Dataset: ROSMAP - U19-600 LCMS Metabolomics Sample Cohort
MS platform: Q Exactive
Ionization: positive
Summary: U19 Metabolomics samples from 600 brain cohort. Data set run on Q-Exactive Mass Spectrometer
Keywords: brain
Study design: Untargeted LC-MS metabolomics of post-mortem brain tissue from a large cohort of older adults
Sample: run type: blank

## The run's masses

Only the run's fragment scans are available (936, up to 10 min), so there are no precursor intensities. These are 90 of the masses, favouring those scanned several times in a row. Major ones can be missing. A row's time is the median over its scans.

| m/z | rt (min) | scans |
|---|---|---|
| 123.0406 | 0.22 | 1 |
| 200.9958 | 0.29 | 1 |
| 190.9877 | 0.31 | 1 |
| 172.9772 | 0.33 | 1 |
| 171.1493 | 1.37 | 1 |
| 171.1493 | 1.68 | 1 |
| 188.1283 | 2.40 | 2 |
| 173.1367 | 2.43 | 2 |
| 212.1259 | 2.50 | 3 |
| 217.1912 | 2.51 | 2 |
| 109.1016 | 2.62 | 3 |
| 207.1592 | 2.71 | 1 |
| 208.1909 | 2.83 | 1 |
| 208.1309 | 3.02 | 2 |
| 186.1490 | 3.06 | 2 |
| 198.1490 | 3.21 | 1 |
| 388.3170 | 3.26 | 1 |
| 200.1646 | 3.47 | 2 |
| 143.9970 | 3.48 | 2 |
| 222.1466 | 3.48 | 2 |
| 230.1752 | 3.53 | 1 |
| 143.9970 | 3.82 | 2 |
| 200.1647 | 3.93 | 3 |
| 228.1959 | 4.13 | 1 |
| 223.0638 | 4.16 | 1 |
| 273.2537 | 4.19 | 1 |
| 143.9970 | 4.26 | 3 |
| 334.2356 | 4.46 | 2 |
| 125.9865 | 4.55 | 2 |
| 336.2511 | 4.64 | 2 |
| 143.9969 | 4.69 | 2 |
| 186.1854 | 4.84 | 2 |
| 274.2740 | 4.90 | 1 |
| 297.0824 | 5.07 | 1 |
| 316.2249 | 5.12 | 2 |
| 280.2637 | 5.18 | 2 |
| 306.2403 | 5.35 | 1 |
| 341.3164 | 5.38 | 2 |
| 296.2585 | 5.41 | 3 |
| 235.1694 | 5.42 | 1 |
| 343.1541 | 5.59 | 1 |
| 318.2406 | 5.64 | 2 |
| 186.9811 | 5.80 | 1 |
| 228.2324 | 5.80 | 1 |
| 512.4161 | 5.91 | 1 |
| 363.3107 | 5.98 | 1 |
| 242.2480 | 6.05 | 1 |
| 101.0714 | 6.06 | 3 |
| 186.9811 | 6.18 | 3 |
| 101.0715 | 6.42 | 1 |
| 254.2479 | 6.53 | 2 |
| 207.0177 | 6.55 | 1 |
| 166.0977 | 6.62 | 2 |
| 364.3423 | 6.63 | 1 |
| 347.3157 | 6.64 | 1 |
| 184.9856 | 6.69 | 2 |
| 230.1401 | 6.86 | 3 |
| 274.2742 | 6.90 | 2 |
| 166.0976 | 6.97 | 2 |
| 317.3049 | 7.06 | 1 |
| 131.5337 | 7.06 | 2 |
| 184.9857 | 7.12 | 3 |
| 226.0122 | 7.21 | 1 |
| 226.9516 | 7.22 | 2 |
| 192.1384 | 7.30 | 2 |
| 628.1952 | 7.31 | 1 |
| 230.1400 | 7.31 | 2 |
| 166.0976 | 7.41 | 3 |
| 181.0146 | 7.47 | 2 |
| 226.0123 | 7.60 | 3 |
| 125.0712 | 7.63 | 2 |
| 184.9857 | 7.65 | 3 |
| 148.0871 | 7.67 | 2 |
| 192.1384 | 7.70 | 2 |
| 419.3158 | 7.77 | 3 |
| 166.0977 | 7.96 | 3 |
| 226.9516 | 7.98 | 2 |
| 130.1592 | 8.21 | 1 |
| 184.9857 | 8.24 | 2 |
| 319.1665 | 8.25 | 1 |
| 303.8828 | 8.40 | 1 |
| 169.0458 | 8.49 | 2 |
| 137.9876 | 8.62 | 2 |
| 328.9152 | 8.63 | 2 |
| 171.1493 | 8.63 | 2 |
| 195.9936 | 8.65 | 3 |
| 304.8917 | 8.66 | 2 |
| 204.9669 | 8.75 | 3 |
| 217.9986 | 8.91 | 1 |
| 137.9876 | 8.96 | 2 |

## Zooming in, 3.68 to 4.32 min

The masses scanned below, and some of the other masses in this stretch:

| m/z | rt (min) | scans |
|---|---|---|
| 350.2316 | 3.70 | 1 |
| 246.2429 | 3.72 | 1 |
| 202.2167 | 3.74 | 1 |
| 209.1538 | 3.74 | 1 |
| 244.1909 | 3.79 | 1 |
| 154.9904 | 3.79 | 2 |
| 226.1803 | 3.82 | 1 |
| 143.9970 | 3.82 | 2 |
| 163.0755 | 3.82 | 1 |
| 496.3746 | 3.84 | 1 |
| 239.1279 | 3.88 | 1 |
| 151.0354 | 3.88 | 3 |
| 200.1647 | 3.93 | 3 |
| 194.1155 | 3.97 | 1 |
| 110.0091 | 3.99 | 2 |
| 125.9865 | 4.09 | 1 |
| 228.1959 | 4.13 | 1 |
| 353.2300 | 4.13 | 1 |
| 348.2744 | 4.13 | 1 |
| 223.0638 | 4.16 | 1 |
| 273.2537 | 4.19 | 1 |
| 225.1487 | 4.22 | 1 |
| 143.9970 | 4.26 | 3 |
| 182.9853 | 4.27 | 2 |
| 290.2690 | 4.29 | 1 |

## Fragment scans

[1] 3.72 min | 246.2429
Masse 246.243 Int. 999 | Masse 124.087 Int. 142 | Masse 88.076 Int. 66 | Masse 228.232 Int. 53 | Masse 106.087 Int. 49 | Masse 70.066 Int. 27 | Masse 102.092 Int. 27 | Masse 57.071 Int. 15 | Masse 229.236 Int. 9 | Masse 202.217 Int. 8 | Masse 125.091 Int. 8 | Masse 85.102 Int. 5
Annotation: Composition C14H32NO2+; not identified further. (p = 1.00).
Peak assignments: 57.071 = C4H9+; 202.217 = C12H28NO+; 228.232 = C14H30NO+; 246.243 = precursor

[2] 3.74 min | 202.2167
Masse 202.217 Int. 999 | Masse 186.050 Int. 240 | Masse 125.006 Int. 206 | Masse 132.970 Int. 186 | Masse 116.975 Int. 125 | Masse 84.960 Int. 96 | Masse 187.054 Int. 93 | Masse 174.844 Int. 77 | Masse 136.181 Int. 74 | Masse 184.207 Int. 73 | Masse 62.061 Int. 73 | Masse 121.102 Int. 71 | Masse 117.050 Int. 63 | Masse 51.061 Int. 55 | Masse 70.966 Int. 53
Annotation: Ion formula probably C12H28NO+.

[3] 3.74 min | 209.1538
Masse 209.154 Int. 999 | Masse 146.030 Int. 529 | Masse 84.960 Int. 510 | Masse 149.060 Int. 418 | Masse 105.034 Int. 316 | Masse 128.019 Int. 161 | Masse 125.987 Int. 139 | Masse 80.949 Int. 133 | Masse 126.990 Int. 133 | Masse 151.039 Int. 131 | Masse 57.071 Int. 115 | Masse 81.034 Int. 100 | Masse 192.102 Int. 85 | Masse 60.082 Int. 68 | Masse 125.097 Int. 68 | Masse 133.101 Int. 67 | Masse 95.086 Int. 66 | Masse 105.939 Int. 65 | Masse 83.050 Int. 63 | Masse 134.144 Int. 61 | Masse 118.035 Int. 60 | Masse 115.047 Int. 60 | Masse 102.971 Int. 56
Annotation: Composition C13H21O2+; not identified further. A better scan would help confirm this. Some main peaks are unassigned, so the spectrum may be mixed.

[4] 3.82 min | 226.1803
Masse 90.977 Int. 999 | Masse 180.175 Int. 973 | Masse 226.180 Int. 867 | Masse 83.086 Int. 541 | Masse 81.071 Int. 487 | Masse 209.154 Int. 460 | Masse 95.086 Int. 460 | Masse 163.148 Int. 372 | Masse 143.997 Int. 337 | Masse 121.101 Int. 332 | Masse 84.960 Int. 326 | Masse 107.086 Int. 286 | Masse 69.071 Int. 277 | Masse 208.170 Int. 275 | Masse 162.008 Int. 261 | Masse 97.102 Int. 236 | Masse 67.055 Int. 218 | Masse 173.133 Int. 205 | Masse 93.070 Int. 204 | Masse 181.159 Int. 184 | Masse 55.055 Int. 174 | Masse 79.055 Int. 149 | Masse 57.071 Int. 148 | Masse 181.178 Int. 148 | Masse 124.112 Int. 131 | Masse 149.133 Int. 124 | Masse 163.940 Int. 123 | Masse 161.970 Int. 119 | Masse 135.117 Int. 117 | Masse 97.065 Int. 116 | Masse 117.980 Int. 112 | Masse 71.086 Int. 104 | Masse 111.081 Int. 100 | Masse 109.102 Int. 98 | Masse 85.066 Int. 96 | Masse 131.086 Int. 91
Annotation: Ion formula probably C13H24NO2+. (p = 0.88).
Peak assignments: 55.055 = C4H7+; 57.071 = C4H9+; 67.055 = C5H7+; 69.071 = C5H9+; 71.086 = C5H11+; 79.055 = C6H7+; 81.071 = C6H9+; 83.086 = C6H11+; 85.066 = C5H9O+; 93.070 = C7H9+; 95.086 = C7H11+; 97.065 = C6H9O+; 97.102 = C7H13+; 107.086 = C8H11+; 109.102 = C8H13+; 111.081 = C7H11O+; 121.101 = C9H13+; 124.112 = C8H14N+; 131.086 = C10H11+; 135.117 = C10H15+; 149.133 = C11H17+; 163.148 = C12H19+; 173.133 = C13H17+; 180.175 = C12H22N+; 181.159 = C12H21O+; 208.170 = C13H22NO+; 209.154 = C13H21O2+; 226.180 = precursor

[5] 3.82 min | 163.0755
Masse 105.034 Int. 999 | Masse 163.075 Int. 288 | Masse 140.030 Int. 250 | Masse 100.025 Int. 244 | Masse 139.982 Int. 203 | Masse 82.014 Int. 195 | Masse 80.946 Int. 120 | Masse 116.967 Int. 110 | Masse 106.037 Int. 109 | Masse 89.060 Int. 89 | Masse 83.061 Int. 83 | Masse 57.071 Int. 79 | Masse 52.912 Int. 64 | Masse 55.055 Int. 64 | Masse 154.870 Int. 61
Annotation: Composition C10H11O2+; not identified further. May be an in-source fragment.

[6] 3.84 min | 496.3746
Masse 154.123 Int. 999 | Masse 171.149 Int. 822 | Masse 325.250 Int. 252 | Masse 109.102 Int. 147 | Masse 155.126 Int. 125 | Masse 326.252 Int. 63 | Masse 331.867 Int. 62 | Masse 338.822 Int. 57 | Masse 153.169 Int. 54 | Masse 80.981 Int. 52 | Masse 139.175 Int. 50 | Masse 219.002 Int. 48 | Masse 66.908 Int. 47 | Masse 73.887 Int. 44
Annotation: Tentative formulas, best first: C27H50N3O5+, score 0.54. The first would be C27H49N3O5 as [M+H]+. If C27H50N3O5+: fragments: 325.250 C18H33N2O3+, 171.149 C9H19N2O+, 154.123 C9H16NO+, 109.102 C8H13+.

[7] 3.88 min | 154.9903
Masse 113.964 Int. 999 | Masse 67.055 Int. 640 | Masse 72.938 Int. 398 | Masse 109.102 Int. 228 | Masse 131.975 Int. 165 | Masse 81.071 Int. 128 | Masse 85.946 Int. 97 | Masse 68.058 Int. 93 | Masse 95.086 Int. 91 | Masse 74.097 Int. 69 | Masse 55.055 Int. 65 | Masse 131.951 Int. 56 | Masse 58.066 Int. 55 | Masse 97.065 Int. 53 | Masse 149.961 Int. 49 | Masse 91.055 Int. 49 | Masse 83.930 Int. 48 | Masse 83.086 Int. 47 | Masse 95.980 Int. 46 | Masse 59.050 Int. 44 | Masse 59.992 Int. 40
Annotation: Probably not a sample metabolite as such: iron adduct ion, FeC4H7N2O+. (p = 0.94)

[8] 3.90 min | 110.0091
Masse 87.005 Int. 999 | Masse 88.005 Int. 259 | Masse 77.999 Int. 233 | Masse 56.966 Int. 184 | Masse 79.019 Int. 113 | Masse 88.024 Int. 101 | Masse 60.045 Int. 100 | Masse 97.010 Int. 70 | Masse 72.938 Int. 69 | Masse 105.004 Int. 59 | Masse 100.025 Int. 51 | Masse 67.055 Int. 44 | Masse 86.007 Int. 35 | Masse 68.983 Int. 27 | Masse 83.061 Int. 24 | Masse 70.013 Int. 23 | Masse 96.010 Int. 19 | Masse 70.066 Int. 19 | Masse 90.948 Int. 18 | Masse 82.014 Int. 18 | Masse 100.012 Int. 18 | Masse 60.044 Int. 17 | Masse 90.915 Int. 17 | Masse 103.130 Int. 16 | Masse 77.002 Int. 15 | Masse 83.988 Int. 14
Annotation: Probably not a sample metabolite as such: magnesium adduct ion, MgC3H4NO2+. (p = 0.94)

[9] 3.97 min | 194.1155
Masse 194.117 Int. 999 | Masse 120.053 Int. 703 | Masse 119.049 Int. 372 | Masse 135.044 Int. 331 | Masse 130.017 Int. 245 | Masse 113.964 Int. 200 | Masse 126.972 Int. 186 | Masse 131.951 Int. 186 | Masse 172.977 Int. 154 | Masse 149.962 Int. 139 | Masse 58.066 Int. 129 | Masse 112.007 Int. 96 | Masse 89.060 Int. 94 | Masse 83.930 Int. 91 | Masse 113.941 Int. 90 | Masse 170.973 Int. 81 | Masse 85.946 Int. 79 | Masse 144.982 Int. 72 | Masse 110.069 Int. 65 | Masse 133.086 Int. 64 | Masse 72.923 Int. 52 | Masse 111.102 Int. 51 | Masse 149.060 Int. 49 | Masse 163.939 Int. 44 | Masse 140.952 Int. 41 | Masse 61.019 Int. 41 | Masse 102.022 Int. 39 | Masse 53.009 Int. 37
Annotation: Likely inorganic or metal-containing ion. A better scan would help confirm this. (p = 0.78)

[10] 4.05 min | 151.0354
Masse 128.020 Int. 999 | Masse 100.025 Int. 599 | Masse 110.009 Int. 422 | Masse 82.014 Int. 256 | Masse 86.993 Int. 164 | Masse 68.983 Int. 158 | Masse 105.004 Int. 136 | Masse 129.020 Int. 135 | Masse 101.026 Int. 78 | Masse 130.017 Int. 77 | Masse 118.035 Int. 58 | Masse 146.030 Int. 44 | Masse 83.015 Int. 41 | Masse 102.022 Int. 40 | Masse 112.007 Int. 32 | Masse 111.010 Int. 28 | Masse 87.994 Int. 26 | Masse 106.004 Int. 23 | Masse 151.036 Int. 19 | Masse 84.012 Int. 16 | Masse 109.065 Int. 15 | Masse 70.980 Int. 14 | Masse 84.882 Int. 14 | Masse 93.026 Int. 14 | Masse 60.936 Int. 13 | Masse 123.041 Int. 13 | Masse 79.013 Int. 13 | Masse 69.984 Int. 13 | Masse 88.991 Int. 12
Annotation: Probably not a sample metabolite as such: magnesium adduct ion, MgC5H7N2O2+. (p = 0.79)

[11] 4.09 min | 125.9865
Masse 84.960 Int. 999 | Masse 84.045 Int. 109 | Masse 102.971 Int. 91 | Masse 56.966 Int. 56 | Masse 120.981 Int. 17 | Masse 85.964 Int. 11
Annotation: Probably not a sample metabolite as such: calcium adduct ion, CaC3H4NO2+. (p = 0.65)

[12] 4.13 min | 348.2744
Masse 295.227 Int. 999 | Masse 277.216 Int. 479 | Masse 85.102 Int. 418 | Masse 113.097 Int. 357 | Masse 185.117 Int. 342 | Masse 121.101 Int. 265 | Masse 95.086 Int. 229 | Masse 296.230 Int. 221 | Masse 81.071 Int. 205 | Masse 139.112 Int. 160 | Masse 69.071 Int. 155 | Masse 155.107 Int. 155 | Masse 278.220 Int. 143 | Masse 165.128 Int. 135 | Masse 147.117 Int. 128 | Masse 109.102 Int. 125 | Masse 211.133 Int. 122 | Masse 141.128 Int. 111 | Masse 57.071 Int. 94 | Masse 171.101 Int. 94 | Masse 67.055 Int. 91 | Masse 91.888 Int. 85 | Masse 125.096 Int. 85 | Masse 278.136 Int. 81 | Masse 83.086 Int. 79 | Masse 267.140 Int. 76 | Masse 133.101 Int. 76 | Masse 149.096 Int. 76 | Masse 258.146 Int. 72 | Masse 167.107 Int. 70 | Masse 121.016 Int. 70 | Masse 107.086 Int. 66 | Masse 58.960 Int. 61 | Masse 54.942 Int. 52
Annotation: Tentatively the lipid FA 18:1;O3 (C18H34O5, [M+NH4]+). (p = 0.55).
Peak assignments: 57.071 = C4H9+; 67.055 = C5H7+; 69.071 = C5H9+; 81.071 = C6H9+; 83.086 = C6H11+; 85.102 = C6H13+; 95.086 = C7H11+; 107.086 = C8H11+; 109.102 = C8H13+; 113.097 = C7H13O+; 121.101 = C9H13+; 125.096 = C8H13O+; 133.101 = C10H13+; 139.112 = C9H15O+; 141.128 = C9H17O+; 147.117 = C11H15+; 149.096 = C10H13O+; 155.107 = C9H15O2+; 165.128 = C11H17O+; 167.107 = C10H15O2+; 171.101 = C9H15O3+; 185.117 = C10H17O3+; 277.216 = C18H29O2+; 295.227 = C18H31O3+

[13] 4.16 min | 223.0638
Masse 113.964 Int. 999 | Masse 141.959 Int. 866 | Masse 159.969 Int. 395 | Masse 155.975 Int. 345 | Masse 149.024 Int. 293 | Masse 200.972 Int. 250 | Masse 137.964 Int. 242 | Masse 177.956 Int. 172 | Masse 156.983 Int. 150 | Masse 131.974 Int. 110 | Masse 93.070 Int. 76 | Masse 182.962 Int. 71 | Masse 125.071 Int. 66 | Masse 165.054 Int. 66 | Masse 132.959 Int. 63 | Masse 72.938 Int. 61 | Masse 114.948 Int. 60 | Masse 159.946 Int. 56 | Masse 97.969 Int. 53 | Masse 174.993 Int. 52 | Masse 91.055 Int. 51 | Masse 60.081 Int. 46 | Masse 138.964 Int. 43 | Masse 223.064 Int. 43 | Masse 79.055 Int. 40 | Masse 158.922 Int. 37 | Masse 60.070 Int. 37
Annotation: Likely inorganic or metal-containing ion. (p = 0.80)

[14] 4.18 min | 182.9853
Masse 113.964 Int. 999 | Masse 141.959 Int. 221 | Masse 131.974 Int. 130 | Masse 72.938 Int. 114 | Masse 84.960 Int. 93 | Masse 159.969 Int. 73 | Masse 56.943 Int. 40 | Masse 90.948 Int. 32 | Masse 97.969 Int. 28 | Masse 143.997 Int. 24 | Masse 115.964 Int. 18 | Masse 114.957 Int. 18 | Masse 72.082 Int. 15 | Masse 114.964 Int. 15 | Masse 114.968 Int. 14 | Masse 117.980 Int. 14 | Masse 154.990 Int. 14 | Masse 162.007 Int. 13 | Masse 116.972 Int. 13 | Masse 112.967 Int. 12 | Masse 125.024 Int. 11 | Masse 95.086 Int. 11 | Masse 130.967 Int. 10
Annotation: Likely inorganic or metal-containing ion. (p = 0.80)

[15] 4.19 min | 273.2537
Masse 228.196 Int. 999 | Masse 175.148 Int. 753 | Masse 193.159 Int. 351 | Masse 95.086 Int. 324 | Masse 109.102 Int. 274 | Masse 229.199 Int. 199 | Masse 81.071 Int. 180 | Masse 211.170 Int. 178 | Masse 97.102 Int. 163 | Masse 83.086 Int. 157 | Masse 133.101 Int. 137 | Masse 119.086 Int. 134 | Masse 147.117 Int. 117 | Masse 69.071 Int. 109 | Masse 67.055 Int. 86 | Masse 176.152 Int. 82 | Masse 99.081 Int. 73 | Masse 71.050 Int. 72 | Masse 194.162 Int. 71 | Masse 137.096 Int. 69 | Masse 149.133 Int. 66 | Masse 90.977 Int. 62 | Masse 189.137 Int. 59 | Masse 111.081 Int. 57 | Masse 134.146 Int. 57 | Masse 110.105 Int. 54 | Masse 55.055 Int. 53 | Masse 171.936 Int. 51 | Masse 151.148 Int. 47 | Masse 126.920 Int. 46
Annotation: Mass differences fit C2H7N to 228.196. Tentative formulas, best first: C15H33N2O2+, score 0.23.

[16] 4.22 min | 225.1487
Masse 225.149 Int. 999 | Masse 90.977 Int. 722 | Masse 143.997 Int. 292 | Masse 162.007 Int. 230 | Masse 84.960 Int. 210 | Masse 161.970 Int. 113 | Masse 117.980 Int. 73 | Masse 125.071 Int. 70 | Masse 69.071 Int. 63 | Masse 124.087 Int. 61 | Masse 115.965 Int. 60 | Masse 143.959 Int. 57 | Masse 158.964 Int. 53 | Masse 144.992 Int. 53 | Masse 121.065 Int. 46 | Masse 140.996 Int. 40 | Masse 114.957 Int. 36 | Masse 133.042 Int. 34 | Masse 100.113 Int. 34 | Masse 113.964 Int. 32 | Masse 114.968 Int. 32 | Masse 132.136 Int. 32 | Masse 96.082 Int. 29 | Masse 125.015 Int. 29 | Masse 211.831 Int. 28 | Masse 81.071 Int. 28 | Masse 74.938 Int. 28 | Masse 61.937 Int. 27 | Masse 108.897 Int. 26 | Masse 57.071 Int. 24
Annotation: Ion formula probably C13H21O3+. A better scan would help confirm this. Some main peaks are unassigned, so the spectrum may be mixed.

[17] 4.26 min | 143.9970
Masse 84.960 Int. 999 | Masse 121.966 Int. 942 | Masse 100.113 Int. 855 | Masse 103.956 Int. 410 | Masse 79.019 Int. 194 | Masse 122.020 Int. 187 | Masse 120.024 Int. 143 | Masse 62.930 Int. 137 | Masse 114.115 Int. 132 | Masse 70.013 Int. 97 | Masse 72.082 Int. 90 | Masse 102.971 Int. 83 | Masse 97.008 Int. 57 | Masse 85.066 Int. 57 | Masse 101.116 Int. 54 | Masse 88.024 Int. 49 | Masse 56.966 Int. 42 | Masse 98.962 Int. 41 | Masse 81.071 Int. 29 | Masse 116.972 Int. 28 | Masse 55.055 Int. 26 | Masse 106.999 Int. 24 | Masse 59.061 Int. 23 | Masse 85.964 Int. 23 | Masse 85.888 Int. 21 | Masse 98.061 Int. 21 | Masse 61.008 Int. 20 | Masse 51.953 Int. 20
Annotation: No confident match or formula.

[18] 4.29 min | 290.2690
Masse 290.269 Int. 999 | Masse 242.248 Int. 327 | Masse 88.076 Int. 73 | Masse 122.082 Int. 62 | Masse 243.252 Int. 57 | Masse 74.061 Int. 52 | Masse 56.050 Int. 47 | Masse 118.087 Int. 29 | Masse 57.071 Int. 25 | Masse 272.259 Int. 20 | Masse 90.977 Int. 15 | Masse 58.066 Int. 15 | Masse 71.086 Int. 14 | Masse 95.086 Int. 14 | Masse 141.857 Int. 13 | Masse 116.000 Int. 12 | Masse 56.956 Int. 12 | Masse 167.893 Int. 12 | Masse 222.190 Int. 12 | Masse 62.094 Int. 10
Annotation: Likely formula C16H35NO3 ([M+H]+, ion C16H36NO3+). (p = 0.90).
Peak assignments: 56.050 = C3H6N+; 57.071 = C4H9+; 58.066 = C3H8N+; 71.086 = C5H11+; 74.061 = C3H8NO+; 88.076 = C4H10NO+; 95.086 = C7H11+; 118.087 = C5H12NO2+; 122.082 = C4H12NO3+; 242.248 = C15H32NO+; 272.259 = C16H34NO2+; 290.269 = precursor
Structure candidates for C16H35NO3 [M+H]+, most likely first: N,N-bis(2-hydroxyethyl)dodecan-1-amine oxide, CCCCCCCCCCCC[N+]([O-])(CCO)CCO, p=0.49; none of these, p=0.51

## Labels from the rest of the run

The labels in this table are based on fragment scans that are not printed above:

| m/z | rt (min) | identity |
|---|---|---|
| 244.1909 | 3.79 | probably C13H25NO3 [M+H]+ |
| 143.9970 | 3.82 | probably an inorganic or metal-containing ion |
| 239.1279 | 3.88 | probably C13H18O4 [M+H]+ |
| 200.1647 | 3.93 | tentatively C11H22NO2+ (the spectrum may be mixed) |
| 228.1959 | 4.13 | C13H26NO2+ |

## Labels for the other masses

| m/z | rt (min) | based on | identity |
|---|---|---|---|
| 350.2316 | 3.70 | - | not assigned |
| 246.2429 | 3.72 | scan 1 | C14H32NO2+ |
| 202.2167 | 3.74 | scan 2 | tentatively C12H28NO+ |
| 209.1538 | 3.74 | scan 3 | probably C13H21O2+ (the spectrum may be mixed) |
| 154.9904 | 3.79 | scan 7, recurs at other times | probably an iron adduct ion (perhaps background, or a peak's tail) |
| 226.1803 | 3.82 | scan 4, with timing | probably [M+H-H2O]+ of the molecule that gives 244.1909 (C13H25NO3) |
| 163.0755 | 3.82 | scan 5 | probably C10H11O2+ |
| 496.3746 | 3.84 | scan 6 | not assigned |
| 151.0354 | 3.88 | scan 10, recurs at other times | probably a magnesium adduct ion (perhaps background, or a peak's tail) |
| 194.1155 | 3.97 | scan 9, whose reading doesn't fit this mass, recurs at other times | not assigned (perhaps background, or a peak's tail) |
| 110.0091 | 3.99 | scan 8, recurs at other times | probably a magnesium adduct ion (perhaps background, or a peak's tail) |
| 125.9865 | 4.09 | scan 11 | probably a calcium adduct ion |
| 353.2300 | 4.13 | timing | probably [M+Na]+ of the molecule that gives 348.2744 (tentatively FA 18:1;O3) |
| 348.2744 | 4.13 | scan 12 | tentatively FA 18:1;O3, C18H34O5 [M+NH4]+ |
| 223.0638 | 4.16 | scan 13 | probably an inorganic or metal-containing ion |
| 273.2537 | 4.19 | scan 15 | not assigned |
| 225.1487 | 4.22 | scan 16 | tentatively C13H21O3+ (the spectrum may be mixed) |
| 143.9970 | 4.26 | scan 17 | not assigned |
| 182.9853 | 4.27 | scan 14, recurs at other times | probably an inorganic or metal-containing ion (perhaps background, or a peak's tail) |
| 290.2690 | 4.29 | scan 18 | probably C16H35NO3 [M+H]+ |

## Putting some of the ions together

- At 3.79 min, 2 masses probably come from one molecule, C13H25NO3: 244.1909 [M+H]+ and 226.1803 [M+H-H2O]+.
- At 4.13 min, 2 masses probably come from one molecule, tentatively FA 18:1;O3 (C18H34O5): 348.2744 [M+NH4]+ and 353.2300 [M+Na]+.